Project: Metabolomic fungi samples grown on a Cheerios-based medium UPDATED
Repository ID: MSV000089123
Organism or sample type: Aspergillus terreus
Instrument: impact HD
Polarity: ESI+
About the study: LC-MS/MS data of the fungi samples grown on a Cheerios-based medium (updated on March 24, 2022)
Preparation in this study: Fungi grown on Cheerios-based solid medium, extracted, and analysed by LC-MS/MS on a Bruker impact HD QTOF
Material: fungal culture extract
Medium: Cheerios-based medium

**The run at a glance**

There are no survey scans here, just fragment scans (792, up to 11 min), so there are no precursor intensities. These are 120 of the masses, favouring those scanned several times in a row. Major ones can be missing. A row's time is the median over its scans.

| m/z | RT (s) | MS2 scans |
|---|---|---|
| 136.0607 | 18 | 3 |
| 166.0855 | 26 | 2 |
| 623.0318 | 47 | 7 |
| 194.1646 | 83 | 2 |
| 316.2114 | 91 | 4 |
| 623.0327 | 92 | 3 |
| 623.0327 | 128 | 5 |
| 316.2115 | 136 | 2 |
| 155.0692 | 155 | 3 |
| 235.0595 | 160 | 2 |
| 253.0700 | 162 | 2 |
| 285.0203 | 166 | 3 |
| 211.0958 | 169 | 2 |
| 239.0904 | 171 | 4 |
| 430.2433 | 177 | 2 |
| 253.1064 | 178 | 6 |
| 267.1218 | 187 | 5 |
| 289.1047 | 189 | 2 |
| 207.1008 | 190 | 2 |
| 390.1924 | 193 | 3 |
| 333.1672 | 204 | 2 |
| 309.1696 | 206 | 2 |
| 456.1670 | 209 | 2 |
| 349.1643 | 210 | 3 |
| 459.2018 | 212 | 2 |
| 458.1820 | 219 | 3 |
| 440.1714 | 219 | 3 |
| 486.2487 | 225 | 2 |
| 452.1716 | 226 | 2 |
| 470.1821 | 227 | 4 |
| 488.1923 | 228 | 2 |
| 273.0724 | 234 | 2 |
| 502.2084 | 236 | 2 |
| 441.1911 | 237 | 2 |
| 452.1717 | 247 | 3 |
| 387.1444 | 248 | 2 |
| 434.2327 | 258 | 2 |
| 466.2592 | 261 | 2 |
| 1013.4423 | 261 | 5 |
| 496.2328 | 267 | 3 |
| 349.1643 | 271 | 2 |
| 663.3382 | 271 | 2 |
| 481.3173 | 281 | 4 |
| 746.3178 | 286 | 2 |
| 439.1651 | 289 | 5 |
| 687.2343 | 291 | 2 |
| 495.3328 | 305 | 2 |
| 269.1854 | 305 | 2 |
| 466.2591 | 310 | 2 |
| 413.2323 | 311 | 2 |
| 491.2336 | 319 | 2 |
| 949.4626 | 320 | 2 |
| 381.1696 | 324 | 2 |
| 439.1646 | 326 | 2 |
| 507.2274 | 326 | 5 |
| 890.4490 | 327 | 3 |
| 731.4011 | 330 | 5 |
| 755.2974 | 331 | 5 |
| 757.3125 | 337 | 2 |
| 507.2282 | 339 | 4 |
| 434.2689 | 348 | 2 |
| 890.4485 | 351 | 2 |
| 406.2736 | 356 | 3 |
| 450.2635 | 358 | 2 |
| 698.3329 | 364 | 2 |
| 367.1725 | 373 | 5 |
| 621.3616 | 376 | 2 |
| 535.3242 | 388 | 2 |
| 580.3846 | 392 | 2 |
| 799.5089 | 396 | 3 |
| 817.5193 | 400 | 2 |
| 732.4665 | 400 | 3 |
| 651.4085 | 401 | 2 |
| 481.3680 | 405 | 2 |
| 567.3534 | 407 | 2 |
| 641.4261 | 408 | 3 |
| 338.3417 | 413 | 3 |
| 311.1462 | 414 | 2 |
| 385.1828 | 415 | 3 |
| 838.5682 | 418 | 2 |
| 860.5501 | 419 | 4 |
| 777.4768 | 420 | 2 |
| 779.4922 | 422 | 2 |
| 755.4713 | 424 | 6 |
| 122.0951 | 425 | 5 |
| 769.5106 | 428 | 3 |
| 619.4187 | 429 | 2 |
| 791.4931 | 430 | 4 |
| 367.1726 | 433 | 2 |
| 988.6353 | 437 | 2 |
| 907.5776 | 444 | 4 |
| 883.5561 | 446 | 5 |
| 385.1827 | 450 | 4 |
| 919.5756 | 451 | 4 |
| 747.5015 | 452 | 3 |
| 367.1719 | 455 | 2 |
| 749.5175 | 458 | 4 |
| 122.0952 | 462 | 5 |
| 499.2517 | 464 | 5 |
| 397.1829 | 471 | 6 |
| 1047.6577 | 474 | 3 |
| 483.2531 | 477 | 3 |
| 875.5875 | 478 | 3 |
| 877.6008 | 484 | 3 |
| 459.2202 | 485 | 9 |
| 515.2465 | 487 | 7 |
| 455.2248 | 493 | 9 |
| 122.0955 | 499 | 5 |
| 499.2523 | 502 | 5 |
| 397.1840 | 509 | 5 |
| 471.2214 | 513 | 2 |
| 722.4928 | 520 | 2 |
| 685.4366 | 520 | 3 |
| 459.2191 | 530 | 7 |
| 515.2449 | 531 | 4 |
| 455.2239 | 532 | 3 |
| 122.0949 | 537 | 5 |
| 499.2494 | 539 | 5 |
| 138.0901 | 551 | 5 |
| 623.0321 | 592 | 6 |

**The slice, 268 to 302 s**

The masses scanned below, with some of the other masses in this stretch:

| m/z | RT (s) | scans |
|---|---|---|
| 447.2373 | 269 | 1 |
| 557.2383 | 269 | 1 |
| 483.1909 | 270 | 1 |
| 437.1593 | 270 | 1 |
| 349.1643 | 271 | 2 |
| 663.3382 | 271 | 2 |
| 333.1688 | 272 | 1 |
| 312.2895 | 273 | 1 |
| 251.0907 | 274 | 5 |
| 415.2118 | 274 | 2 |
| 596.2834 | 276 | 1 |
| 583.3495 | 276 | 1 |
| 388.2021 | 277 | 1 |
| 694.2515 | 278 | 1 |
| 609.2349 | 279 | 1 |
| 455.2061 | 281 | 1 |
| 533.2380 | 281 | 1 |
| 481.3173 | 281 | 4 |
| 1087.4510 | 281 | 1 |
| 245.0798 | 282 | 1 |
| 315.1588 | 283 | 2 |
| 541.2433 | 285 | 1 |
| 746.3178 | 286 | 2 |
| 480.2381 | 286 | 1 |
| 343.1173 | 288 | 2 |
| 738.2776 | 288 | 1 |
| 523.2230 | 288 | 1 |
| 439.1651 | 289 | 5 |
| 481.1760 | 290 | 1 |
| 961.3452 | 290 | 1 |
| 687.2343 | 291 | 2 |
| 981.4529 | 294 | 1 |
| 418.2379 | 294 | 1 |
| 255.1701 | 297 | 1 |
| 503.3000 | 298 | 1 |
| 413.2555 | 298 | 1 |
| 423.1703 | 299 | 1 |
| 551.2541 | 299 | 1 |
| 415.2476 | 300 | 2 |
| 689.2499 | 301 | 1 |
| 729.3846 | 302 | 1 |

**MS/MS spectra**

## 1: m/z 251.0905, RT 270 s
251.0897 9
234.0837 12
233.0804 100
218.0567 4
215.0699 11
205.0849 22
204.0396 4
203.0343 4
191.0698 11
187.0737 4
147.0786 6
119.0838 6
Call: Ion formula C13H15O5+; adduct and structure open. Class: Benzopyrans.
Peaks:
119.0838 C9H11+
147.0786 C10H11O+
191.0698 C11H11O3+ (loss of C2H4O2)
203.0343 C11H7O4+
205.0849 C12H13O3+ (loss of CH2O2)
215.0699 C13H11O3+ (loss of 2 H2O)
233.0804 C13H13O4+ (loss of H2O)
251.0897 C13H15O5+ precursor

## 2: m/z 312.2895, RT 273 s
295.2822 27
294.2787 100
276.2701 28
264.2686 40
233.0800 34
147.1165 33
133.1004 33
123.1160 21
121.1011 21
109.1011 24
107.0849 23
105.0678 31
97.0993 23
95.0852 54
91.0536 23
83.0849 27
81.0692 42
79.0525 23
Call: A weak lead: SPB 19:2;O2, C19H37NO2, [M+H]+.
Peaks:
81.0692 C6H9+
83.0849 C6H11+
91.0536 C7H7+
95.0852 C7H11+
107.0849 C8H11+
109.1011 C8H13+
121.1011 C9H13+
123.1160 C9H15+
133.1004 C10H13+
147.1165 C11H15+
264.2686 C18H34N+ (loss of CH4O2)
294.2787 C19H36NO+ (loss of H2O)

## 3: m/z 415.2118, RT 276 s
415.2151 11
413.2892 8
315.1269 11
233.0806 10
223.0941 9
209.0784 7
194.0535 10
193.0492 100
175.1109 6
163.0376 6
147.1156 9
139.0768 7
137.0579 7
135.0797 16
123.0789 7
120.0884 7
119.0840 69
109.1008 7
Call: Likely formula C24H30O6 ([M+H]+, ion C24H31O6+).
Peaks:
109.1008 C8H13+
119.0840 C9H11+
123.0789 C8H11O+
135.0797 C9H11O+
137.0579 C8H9O2+
147.1156 C11H15+
163.0376 C9H7O3+
175.1109 C12H15O+
193.0492 C10H9O4+
209.0784 C11H13O4+
223.0941 C12H15O4+
233.0806 C13H13O4+

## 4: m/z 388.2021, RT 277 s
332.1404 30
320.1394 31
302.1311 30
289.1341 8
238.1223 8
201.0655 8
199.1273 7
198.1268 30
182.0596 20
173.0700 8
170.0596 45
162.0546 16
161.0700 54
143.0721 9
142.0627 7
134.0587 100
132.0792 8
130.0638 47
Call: Precursor loses C4H8 to 332.1404, C5H8 to 320.1394. Tentative formulas, best first: C24H26N3O2+, score 0.46.

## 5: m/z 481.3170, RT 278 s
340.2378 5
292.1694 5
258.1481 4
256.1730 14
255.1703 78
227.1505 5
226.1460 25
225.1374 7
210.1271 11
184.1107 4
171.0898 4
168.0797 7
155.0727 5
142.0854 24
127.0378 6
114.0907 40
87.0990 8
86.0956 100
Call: Tentatively Terpeptin, CC(=O)NC(C(=O)N(C)C(C(=O)NC=Cc1c(CC=C(C)C)[nH]c2ccccc12)C(C)C)C(C)C or a related isomer (C28H40N4O3, [M+H]+).
Peaks:
86.0956 C5H12N+
114.0907 C6H12NO+
127.0378 C6H7O3+
142.0854 C7H12NO2+
168.0797 C12H10N+
171.0898 C11H11N2+
210.1271 C15H16N+
225.1374 C15H17N2+
226.1460 C15H18N2+•
255.1703 C13H23N2O3+
292.1694 C20H22NO+
340.2378 C21H30N3O+

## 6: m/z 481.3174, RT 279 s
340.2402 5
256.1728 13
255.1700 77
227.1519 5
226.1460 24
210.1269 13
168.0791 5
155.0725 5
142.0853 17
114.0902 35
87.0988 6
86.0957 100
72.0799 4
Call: Tentatively Terpeptin, CC(=O)NC(C(=O)N(C)C(C(=O)NC=Cc1c(CC=C(C)C)[nH]c2ccccc12)C(C)C)C(C)C or a related isomer (C28H40N4O3, [M+H]+).
Peaks:
86.0957 C5H12N+
114.0902 C6H12NO+
142.0853 C7H12NO2+
168.0791 C12H10N+
210.1269 C15H16N+
226.1460 C15H18N2+•
255.1700 C13H23N2O3+

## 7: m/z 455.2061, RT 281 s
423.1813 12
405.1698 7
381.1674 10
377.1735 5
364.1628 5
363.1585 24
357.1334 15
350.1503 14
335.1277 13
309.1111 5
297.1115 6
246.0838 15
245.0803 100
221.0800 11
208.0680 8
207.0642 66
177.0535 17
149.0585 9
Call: Best ion formula, uncertain: C26H31O7+.
Peaks:
149.0585 C9H9O2+
177.0535 C10H9O3+
207.0642 C11H11O4+
221.0800 C12H13O4+
245.0803 C14H13O4+
297.1115 C18H17O4+
309.1111 C19H17O4+
335.1277 C21H19O4+
350.1503 C22H22O4+•
357.1334 C20H21O6+ (loss of C6H10O)
363.1585 C23H23O4+ (loss of C3H8O3)
377.1735 C24H25O4+ (loss of C2H6O3)
381.1674 C23H25O5+ (loss of C3H6O2)
405.1698 C25H25O5+
423.1813 C25H27O6+ (loss of CH4O)

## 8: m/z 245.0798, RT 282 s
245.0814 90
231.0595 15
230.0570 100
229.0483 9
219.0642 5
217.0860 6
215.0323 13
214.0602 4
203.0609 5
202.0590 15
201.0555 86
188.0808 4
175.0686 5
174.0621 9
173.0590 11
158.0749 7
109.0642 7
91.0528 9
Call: Likely formula C14H12O4 ([M+H]+, ion C14H13O4+).
Candidates for C14H12O4 [M+H]+, with the chance of each:
0.06 4-methoxy-3,6-dimethylfuro[3,2-g]chromen-7-one, COc1c2cc(C)c(=O)oc2cc2occ(C)c12
0.05 5,7-dimethoxybenzo[f][1]benzofuran-4-ol, COc1cc(OC)c2c(O)c3ccoc3cc2c1
0.04 9-methoxy-4,7-dimethylfuro[3,2-g]chromen-5-one, COc1c2occc2c(C)c2c(=O)cc(C)oc12
0.85 not listed
Peaks:
91.0528 C7H7+
109.0642 C7H9O+
173.0590 C11H9O2+ (loss of C3H4O2)
215.0323 C12H7O4+ (loss of C2H6)
217.0860 C13H13O3+ (loss of CO)
219.0642 C12H11O4+ (loss of C2H2)
229.0483 C13H9O4+ (loss of CH4)
230.0570 C13H10O4+•
245.0814 C14H13O4+ precursor

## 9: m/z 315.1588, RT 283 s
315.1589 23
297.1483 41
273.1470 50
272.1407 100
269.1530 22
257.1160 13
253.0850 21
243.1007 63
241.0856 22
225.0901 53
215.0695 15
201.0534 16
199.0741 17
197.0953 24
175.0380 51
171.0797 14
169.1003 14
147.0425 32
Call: Ion formula C19H23O4+; adduct and structure open.
Peaks:
147.0425 C9H7O2+
169.1003 C13H13+
171.0797 C12H11O+
175.0380 C10H7O3+
197.0953 C14H13O+
199.0741 C13H11O2+
201.0534 C12H9O3+
215.0695 C13H11O3+
225.0901 C15H13O2+ (loss of C4H10O2)
241.0856 C15H13O3+ (loss of C4H10O)
243.1007 C15H15O3+ (loss of C4H8O)
253.0850 C16H13O3+
257.1160 C16H17O3+ (loss of C3H6O)
269.1530 C18H21O2+ (loss of CH2O2)
272.1407 C17H20O3+•
297.1483 C19H21O3+ (loss of H2O)
315.1589 C19H23O4+ precursor

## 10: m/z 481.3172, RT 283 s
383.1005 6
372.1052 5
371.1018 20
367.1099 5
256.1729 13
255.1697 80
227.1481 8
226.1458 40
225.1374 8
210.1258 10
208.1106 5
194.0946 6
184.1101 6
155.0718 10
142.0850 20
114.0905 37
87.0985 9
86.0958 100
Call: Tentatively Terpeptin, CC(=O)NC(C(=O)N(C)C(C(=O)NC=Cc1c(CC=C(C)C)[nH]c2ccccc12)C(C)C)C(C)C or a related isomer (C28H40N4O3, [M+H]+).
Peaks:
86.0958 C5H12N+
114.0905 C6H12NO+
142.0850 C7H12NO2+
184.1101 C13H14N+
194.0946 C14H12N+
208.1106 C15H14N+
210.1258 C15H16N+
225.1374 C15H17N2+
226.1458 C15H18N2+•
255.1697 C13H23N2O3+

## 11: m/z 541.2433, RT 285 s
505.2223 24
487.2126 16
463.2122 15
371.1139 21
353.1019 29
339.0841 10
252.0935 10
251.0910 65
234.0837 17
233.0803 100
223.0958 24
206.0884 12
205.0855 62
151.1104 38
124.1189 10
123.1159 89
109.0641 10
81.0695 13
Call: Precursor loses 2 H2O to 505.2223, 3 H2O to 487.2126. Tentative formulas, best first: C30H37O9+, score 0.89. If C30H37O9+: peaks explained: 505.2223 C30H33O7+, 487.2126 C30H31O6+, 463.2122 C28H31O6+, 371.1139 C20H19O7+, 353.1019 C20H17O6+, 339.0841 C19H15O6+, 251.0910 C13H15O5+, 233.0803 C13H13O4+, 223.0958 C12H15O4+, 205.0855 C12H13O3+, 151.1104 C10H15O+, 123.1159 C9H15+, 109.0641 C7H9O+, 81.0695 C6H9+.

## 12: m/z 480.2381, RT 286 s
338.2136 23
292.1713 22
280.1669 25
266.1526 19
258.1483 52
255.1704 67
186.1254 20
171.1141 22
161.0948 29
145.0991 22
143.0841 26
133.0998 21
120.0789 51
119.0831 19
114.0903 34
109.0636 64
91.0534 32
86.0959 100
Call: Best ion formula, uncertain: C28H34NO6+.
Peaks:
86.0959 C5H12N+
91.0534 C7H7+
109.0636 C7H9O+
114.0903 C6H12NO+
133.0998 C10H13+
143.0841 C11H11+
161.0948 C11H13O+
258.1483 C16H20NO2+
266.1526 C18H20NO+
280.1669 C19H22NO+

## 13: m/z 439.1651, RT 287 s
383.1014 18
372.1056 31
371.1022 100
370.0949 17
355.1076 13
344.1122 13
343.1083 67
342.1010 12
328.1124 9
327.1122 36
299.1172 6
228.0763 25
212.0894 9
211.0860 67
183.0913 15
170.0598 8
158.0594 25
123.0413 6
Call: Likely formula C27H22N2O4 ([M+H]+, ion C27H23N2O4+).
Candidates for C27H22N2O4 [M+H]+, with the chance of each:
0.11 Quinone C1-1, C=CC(C)(C)c1[nH]c2ccccc2c1C1=C(O)C(=O)C(c2c[nH]c3ccccc23)=C(O)C1=O
0.06 CC(C)=CCc1ccc2cc(C3=C(O)C(=O)C(c4cc5ccccc5[nH]4)=C(O)C3=O)[nH]c2c1
0.06 CC(C)=CCn1cc(C2=C(O)C(=O)C(c3c[nH]c4ccccc34)=C(O)C2=O)c2ccccc21
0.06 C=CC(C)(C)n1cc(C2=C(O)C(=O)C(c3c[nH]c4ccccc34)=C(O)C2=O)c2ccccc21
0.71 not listed
Peaks:
158.0594 C10H8NO+
170.0598 C11H8NO+
183.0913 C12H11N2+
211.0860 C13H11N2O+
228.0763 C14H12O3+•
299.1172 C20H15N2O+
327.1122 C21H15N2O2+
328.1124 C25H14N+
371.1022 C22H15N2O4+ (loss of C5H8)
383.1014 C23H15N2O4+ (loss of C4H8)

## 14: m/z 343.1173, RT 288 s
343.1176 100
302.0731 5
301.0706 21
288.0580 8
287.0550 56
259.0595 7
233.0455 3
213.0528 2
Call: Likely formula C19H18O6 ([M+H]+, ion C19H19O6+).
Candidates for C19H18O6 [M+H]+, with the chance of each:
0.19 C=CC(C)(C)c1c(O)c2c3c(c(O)cc(C)c3c1O)C(O)=C(O)C2=O
0.07 1,4,6-Trihydroxy-5-methoxy-7-prenylxanthone, COc1c(O)c(CC=C(C)C)cc2c(=O)c3c(O)ccc(O)c3oc12
0.07 Umbilicaxanthone A, COc1cc(CC=C(C)C)c(O)c2c(=O)c3cc(O)cc(O)c3oc12
0.67 not listed
Peaks:
259.0595 C14H11O5+ (loss of C5H8O)
287.0550 C15H11O6+ (loss of C4H8)
301.0706 C16H13O6+ (loss of C3H6)
343.1176 C19H19O6+ precursor

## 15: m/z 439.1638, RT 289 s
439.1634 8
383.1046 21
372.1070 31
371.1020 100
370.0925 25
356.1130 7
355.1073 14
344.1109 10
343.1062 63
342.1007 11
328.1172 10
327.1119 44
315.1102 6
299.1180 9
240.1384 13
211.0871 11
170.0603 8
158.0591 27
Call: Likely formula C27H22N2O4 ([M+H]+, ion C27H23N2O4+).
Candidates for C27H22N2O4 [M+H]+, with the chance of each:
0.11 Quinone C1-1, C=CC(C)(C)c1[nH]c2ccccc2c1C1=C(O)C(=O)C(c2c[nH]c3ccccc23)=C(O)C1=O
0.06 CC(C)=CCc1ccc2cc(C3=C(O)C(=O)C(c4cc5ccccc5[nH]4)=C(O)C3=O)[nH]c2c1
0.06 CC(C)=CCn1cc(C2=C(O)C(=O)C(c3c[nH]c4ccccc34)=C(O)C2=O)c2ccccc21
0.06 C=CC(C)(C)n1cc(C2=C(O)C(=O)C(c3c[nH]c4ccccc34)=C(O)C2=O)c2ccccc21
0.71 not listed
Peaks:
158.0591 C10H8NO+
170.0603 C11H8NO+
211.0871 C13H11N2O+
299.1180 C20H15N2O+
315.1102 C20H15N2O2+
327.1119 C21H15N2O2+
343.1062 C21H15N2O3+ (loss of C6H8O)
355.1073 C22H15N2O3+ (loss of C5H8O)
370.0925 C22H14N2O4+•
371.1020 C22H15N2O4+ (loss of C5H8)
439.1634 C27H23N2O4+ precursor

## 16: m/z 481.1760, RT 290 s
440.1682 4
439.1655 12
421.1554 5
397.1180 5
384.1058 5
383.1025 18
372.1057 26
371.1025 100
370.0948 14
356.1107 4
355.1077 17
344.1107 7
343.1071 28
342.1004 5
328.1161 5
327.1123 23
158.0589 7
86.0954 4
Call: Best ion formula, uncertain: C29H25N2O5+.
Candidates for C29H24N2O5 [M+H]+, with the chance of each:
0.05 C=CC(C)(C)c1[nH]c2ccccc2c1C1=C(O)C(=O)C(c2c[nH]c3ccccc23)=C(OC(C)=O)C1=O (in silico)
0.03 CC(=O)OC1=C(c2c(CC=C(C)C)[nH]c3ccccc23)C(=O)C(O)=C(c2c[nH]c3ccccc23)C1=O (in silico)
0.03 C=CC(C)(C)c1[nH]c2ccccc2c1C1=C(OC(C)=O)C(=O)C(c2c[nH]c3ccccc23)=C(O)C1=O (in silico)
0.89 not listed
Peaks:
158.0589 C10H8NO+
327.1123 C21H15N2O2+
343.1071 C21H15N2O3+
421.1554 C27H21N2O3+ (loss of C2H4O2)
439.1655 C27H23N2O4+ (loss of C2H2O)

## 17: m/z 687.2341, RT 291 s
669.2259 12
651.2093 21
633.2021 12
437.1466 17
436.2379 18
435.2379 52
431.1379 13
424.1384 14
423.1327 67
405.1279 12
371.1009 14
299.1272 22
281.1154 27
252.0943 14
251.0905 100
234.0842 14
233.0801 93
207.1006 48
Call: Precursor loses 2 H2O to 651.2093, 3 H2O to 633.2021.

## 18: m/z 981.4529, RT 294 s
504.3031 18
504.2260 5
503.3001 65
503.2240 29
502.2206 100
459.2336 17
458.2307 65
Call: Best ion formula, uncertain: C56H66N2NaO12+. This ion alone may not settle the call.

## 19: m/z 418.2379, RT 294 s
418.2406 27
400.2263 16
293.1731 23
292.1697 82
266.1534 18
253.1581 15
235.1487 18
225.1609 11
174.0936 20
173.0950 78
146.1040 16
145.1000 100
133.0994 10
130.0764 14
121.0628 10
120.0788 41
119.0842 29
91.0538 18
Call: Ion formula C27H32NO3+; adduct and structure open.
Peaks:
91.0538 C7H7+
119.0842 C9H11+
130.0764 C10H10+•
133.0994 C10H13+
145.1000 C11H13+
173.0950 C12H13O+
235.1487 C18H19+
253.1581 C18H21O+
266.1534 C18H20NO+
292.1697 C20H22NO+
400.2263 C27H30NO2+ (loss of H2O)
418.2406 C27H32NO3+ precursor

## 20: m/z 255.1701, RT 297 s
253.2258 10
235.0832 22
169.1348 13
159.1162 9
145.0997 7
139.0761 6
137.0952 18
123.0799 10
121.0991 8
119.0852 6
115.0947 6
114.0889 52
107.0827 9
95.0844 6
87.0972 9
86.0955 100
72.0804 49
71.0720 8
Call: Best ion formula, uncertain: C13H23N2O3+.
Peaks:
72.0804 C4H10N+
86.0955 C5H12N+
95.0844 C7H11+
119.0852 C9H11+
123.0799 C8H11O+
137.0952 C9H13O+
145.0997 C11H13+
159.1162 C12H15+

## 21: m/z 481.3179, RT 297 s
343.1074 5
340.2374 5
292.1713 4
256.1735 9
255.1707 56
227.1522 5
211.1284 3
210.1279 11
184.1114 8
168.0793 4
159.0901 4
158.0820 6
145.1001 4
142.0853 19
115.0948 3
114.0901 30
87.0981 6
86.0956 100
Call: Tentatively Terpeptin, CC(=O)NC(C(=O)N(C)C(C(=O)NC=Cc1c(CC=C(C)C)[nH]c2ccccc12)C(C)C)C(C)C or a related isomer (C28H40N4O3, [M+H]+).
Peaks:
86.0956 C5H12N+
114.0901 C6H12NO+
142.0853 C7H12NO2+
145.1001 C11H13+
184.1114 C13H14N+
210.1279 C15H16N+
227.1522 C15H19N2+
255.1707 C13H23N2O3+
340.2374 C21H30N3O+

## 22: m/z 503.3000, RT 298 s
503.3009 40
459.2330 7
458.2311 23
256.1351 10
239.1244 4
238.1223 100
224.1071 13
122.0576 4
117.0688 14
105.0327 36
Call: Tentatively Terpeptin, CC(=O)NC(C(=O)N(C)C(C(=O)NC=Cc1c(CC=C(C)C)[nH]c2ccccc12)C(C)C)C(C)C or a related isomer (C28H40N4O3, [M+Na]+). This ion alone may not settle the call.
Peaks:
105.0327 C7H5O+
117.0688 C9H9+
122.0576 C5H9NNaO+
224.1071 C15H14NO+
238.1223 C16H16NO+
503.3009 C28H40N4NaO3+ precursor

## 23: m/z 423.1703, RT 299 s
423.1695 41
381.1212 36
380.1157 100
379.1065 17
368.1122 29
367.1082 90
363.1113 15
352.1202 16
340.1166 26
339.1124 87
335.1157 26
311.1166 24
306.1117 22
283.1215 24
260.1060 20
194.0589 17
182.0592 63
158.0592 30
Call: Likely formula C27H22N2O3 ([M+H]+, ion C27H23N2O3+).
Candidates for C27H22N2O3 [M+H]+, with the chance of each:
0.38 Ochrindole D, CC(C)=CCC1=C(c2c[nH]c3ccccc23)C(=O)C(=O)C(c2c[nH]c3ccccc23)=C1O
0.12 CC(C)=CCC1=C(c2c[nH]c3ccccc23)C(=O)C(O)=C(c2c[nH]c3ccccc23)C1=O
0.50 not listed
Peaks:
158.0592 C10H8NO+
182.0592 C12H8NO+
194.0589 C13H8NO+
260.1060 C18H14NO+
283.1215 C20H15N2+
306.1117 C19H16NO3+
311.1166 C21H15N2O+
335.1157 C23H15N2O+ (loss of C4H8O2)
339.1124 C22H15N2O2+ (loss of C5H8O)
352.1202 C23H16N2O2+•
363.1113 C24H15N2O2+ (loss of C3H8O)
367.1082 C23H15N2O3+ (loss of C4H8)
379.1065 C24H15N2O3+ (loss of C3H8)
380.1157 C24H16N2O3+•
423.1695 C27H23N2O3+ precursor

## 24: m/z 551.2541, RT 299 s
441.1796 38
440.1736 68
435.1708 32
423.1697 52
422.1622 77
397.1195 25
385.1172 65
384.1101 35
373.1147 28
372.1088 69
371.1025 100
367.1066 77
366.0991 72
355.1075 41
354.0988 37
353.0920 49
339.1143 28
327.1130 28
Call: Likely formula C34H34N2O5 ([M+H]+, ion C34H35N2O5+).
Peaks:
353.0920 C22H13N2O3+
354.0988 C22H14N2O3+•
355.1075 C22H15N2O3+
366.0991 C23H14N2O3+•
367.1066 C23H15N2O3+
371.1025 C22H15N2O4+
372.1088 C22H16N2O4+•
384.1101 C23H16N2O4+•
385.1172 C23H17N2O4+
397.1195 C24H17N2O4+

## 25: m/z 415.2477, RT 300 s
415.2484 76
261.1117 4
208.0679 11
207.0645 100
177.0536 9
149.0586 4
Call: Likely formula C25H34O5 ([M+H]+, ion C25H35O5+).
Candidates for C25H34O5 [M+H]+, with the chance of each:
0.41 17S-dihydroaustalide K, COc1c2c(c(C)c3c1C(=O)OC3)OC1(C)CCC3C(C)(C)C(O)CCC3(C)C1C2
0.59 not listed
Peaks:
177.0536 C10H9O3+
207.0645 C11H11O4+
415.2484 C25H35O5+ precursor

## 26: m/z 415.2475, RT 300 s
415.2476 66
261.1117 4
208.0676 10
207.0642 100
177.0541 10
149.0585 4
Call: Likely formula C25H34O5 ([M+H]+, ion C25H35O5+).
Candidates for C25H34O5 [M+H]+, with the chance of each:
0.41 17S-dihydroaustalide K, COc1c2c(c(C)c3c1C(=O)OC3)OC1(C)CCC3C(C)(C)C(O)CCC3(C)C1C2
0.59 not listed
Peaks:
149.0585 C9H9O2+
177.0541 C10H9O3+
207.0642 C11H11O4+
415.2476 C25H35O5+ precursor

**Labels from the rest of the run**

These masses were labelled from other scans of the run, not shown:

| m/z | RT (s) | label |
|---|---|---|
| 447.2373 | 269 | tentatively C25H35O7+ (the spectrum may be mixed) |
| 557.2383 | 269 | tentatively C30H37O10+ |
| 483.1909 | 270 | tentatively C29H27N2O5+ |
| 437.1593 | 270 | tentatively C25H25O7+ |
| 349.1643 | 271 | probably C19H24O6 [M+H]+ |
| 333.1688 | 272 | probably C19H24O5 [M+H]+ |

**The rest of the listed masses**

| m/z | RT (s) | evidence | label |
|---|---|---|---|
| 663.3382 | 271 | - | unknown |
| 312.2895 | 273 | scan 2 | tentatively SPB 19:2;O2, C19H37NO2 [M+H]+ |
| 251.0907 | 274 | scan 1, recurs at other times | C13H15O5+ (perhaps background, or a peak's tail) |
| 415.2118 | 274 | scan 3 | probably C24H30O6 [M+H]+ |
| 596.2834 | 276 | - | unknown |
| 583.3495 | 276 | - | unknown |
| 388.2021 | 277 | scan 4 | unknown |
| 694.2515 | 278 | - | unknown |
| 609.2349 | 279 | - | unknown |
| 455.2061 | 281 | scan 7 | tentatively C26H31O7+ |
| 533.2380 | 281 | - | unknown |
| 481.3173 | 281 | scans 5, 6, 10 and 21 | tentatively Terpeptin or an isomer, C28H40N4O3 [M+H]+ |
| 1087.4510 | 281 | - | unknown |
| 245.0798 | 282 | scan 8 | probably C14H12O4 [M+H]+ |
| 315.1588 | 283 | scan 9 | C19H23O4+ |
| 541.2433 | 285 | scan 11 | unknown |
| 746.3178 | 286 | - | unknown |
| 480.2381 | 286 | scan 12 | tentatively C28H34NO6+ |
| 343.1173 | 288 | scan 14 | probably C19H18O6 [M+H]+ |
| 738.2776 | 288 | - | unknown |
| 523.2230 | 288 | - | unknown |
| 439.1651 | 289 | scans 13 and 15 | probably C27H22N2O4 [M+H]+ |
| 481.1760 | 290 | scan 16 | tentatively C29H25N2O5+ |
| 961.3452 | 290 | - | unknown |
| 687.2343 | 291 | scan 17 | unknown |
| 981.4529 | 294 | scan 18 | tentatively C56H66N2NaO12+ |
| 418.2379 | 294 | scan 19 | C27H32NO3+ |
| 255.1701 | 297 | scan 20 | tentatively C13H23N2O3+ |
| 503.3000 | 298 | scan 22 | tentatively Terpeptin or an isomer, C28H40N4O3 [M+Na]+ |
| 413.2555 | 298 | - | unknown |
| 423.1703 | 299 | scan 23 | probably C27H22N2O3 [M+H]+ |
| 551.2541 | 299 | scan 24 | probably C34H34N2O5 [M+H]+ |
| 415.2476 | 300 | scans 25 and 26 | probably C25H34O5 [M+H]+ |
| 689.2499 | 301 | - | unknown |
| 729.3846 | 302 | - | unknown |